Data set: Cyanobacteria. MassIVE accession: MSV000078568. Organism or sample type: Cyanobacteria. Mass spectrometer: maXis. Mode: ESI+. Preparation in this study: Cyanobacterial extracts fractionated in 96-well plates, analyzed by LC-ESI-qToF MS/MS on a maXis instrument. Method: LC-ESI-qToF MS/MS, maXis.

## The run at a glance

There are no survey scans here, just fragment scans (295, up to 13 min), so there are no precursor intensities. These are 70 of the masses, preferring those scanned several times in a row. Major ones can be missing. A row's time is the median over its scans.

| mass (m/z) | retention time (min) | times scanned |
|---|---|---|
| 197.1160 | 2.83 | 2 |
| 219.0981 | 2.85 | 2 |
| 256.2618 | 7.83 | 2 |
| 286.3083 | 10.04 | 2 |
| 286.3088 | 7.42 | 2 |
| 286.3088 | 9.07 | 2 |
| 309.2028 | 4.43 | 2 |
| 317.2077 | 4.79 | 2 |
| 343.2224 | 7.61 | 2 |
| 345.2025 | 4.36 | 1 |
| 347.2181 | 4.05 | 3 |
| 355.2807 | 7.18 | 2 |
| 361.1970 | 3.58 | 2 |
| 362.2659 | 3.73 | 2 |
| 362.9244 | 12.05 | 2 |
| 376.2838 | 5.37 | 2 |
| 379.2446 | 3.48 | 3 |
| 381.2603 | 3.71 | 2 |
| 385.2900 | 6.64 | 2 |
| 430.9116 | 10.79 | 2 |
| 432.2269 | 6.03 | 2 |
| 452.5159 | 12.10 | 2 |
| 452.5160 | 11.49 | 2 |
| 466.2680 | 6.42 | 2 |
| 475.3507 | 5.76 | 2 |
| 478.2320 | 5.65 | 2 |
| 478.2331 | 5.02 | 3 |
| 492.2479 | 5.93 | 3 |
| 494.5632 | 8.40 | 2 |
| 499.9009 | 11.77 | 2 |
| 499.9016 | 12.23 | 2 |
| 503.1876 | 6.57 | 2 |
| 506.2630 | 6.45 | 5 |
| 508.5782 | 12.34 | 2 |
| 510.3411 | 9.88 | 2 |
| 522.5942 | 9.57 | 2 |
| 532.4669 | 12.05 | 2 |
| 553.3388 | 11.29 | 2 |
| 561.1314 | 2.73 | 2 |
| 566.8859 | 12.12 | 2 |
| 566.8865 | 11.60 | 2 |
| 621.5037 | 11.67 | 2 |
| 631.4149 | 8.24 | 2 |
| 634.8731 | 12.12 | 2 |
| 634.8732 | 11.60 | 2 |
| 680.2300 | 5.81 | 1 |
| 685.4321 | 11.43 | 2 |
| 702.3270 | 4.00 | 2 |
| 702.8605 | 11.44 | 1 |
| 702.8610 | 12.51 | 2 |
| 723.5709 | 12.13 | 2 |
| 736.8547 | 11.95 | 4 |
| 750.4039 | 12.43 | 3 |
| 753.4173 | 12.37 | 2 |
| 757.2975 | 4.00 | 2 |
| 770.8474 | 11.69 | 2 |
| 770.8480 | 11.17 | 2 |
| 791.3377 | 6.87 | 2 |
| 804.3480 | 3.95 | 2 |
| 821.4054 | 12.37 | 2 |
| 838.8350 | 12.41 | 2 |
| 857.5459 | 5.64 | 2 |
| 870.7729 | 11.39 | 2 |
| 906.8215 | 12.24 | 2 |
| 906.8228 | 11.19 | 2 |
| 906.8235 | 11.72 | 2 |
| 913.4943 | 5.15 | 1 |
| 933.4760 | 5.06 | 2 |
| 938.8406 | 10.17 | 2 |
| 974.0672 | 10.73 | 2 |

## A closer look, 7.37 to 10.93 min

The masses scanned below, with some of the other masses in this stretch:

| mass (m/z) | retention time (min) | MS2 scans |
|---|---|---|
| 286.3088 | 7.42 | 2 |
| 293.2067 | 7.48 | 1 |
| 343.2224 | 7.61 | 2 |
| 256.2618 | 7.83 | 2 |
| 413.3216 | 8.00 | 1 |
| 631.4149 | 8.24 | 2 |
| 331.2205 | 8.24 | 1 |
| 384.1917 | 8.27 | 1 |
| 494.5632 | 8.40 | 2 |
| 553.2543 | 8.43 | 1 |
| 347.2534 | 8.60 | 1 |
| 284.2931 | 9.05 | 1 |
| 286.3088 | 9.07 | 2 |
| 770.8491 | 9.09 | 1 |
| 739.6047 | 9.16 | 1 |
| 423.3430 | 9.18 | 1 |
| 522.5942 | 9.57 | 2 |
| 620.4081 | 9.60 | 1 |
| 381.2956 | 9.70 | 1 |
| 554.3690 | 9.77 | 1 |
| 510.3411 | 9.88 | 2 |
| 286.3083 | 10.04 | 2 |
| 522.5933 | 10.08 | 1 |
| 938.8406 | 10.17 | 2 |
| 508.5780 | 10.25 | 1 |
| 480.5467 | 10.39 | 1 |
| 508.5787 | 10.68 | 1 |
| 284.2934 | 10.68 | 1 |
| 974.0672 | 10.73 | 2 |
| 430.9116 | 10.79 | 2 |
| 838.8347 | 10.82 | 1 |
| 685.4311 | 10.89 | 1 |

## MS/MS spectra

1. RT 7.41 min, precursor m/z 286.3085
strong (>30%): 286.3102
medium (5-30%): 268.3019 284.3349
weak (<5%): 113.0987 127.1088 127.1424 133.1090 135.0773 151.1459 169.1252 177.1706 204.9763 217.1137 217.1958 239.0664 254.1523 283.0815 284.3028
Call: Ion formula probably C18H40NO+. A better scan would help confirm this.

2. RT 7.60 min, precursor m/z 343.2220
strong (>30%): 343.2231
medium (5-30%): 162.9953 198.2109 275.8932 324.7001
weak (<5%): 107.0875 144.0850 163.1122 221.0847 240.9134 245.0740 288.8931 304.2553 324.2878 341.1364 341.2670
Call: Ion formula probably C20H32NaO3+. Another ion of the same compound would help confirm this.

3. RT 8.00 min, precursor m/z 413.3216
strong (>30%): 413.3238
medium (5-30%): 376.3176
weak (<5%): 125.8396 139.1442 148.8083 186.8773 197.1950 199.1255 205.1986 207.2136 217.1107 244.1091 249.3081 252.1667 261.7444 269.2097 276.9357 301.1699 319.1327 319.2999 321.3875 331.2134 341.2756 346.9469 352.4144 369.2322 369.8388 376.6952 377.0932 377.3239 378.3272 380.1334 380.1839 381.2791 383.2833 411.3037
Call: Ion formula probably C22H46NaO5+. Another ion of the same compound would help confirm this.
Annotated peaks: 269.2097 C14H30NaO3+; 413.3238 precursor

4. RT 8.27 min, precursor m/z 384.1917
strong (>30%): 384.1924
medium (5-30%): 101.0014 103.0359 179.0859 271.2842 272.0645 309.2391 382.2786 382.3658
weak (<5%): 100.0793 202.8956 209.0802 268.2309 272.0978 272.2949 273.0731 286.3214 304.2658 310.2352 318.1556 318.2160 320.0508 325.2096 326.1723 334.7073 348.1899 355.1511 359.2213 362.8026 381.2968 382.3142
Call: Ion formula probably C24H27NNaO2+. A better scan would help confirm this.

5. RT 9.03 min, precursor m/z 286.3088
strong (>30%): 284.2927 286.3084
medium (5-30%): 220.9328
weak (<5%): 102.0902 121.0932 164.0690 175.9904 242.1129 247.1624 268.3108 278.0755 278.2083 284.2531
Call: The ion is C18H40NO+. A better scan would help confirm this.

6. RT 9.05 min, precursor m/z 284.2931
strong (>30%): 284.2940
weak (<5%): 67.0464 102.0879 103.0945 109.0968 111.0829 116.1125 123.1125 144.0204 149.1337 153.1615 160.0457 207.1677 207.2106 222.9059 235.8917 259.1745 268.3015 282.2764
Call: Ion formula probably C18H38NO+. A better scan would help confirm this.

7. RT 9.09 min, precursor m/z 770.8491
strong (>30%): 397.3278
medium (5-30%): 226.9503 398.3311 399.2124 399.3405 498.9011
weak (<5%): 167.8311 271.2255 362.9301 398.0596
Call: Reads as salt cluster ion. A better scan would help confirm this.

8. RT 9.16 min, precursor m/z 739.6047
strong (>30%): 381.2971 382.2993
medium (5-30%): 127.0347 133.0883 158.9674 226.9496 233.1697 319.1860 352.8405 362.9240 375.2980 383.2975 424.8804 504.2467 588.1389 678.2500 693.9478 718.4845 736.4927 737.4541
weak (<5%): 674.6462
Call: Ion formula probably C42H84NaO8+. A better scan would help confirm this.
Annotated peaks: 127.0347 C4H8NaO3+; 383.2975 C26H39O2+

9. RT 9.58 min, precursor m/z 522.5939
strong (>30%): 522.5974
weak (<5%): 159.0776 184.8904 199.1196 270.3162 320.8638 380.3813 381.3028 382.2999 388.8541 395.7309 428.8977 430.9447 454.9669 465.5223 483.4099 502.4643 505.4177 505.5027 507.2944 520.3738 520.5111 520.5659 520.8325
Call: Ion formula probably C36H76N+. A better scan would help confirm this.

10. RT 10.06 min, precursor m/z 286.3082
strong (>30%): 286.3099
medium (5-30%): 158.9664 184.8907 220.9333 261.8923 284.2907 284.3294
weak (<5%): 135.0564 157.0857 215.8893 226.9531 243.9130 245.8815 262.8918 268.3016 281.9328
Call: Ion formula probably C18H40NO+. A better scan would help confirm this.

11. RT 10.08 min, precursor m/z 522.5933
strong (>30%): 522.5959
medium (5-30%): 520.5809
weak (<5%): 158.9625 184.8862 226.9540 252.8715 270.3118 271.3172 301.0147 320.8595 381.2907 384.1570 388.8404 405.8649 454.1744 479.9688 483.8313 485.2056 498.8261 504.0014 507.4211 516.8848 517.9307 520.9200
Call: Ion formula probably C36H76N+. A better scan would help confirm this.

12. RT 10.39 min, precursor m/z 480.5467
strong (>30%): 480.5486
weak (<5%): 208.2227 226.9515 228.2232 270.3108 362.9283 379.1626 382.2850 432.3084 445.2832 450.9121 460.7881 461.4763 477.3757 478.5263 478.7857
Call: Ion formula probably C33H70N+. A better scan would help confirm this.

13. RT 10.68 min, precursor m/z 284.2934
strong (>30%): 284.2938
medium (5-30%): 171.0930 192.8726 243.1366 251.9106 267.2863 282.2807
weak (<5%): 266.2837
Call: Ion C18H38NO+, likely [M+H]+ of C18H37NO; structure open.

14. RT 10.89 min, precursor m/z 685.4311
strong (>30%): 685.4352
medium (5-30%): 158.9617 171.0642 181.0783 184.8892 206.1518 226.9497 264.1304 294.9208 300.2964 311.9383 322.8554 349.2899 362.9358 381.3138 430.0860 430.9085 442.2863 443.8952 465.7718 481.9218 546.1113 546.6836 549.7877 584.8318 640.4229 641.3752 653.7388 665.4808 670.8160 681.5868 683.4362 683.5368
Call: Ion formula probably C42H63NaO4P+. Another ion of the same compound would help confirm this.

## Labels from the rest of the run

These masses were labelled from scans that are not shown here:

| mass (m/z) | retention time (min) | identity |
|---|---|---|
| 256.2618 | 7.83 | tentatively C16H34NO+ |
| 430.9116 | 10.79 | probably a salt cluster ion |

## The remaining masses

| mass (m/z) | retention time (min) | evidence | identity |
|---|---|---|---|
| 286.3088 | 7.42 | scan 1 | tentatively C18H40NO+ |
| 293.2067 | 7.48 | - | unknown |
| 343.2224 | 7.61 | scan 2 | tentatively C20H32NaO3+ |
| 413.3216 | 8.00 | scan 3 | tentatively C22H46NaO5+ |
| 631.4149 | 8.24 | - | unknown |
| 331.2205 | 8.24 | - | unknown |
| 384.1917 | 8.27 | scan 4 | tentatively C24H27NNaO2+ |
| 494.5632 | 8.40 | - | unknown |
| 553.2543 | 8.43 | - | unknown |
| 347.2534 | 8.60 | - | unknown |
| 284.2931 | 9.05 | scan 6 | tentatively C18H38NO+ |
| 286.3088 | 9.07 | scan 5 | probably C18H40NO+ |
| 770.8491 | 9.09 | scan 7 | probably a salt cluster ion |
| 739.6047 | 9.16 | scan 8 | tentatively C42H84NaO8+ |
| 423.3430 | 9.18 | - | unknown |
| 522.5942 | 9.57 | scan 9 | tentatively C36H76N+ |
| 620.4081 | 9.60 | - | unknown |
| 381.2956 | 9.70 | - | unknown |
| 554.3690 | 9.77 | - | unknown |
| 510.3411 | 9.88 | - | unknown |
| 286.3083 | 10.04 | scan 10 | tentatively C18H40NO+ |
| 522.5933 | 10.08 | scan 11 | tentatively C36H76N+ |
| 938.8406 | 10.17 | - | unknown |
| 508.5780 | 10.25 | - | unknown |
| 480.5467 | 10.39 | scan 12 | tentatively C33H70N+ |
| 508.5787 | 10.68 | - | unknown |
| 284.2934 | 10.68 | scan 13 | probably C18H37NO [M+H]+ |
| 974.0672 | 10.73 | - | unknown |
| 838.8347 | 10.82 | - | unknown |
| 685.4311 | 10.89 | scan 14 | tentatively C42H63NaO4P+ |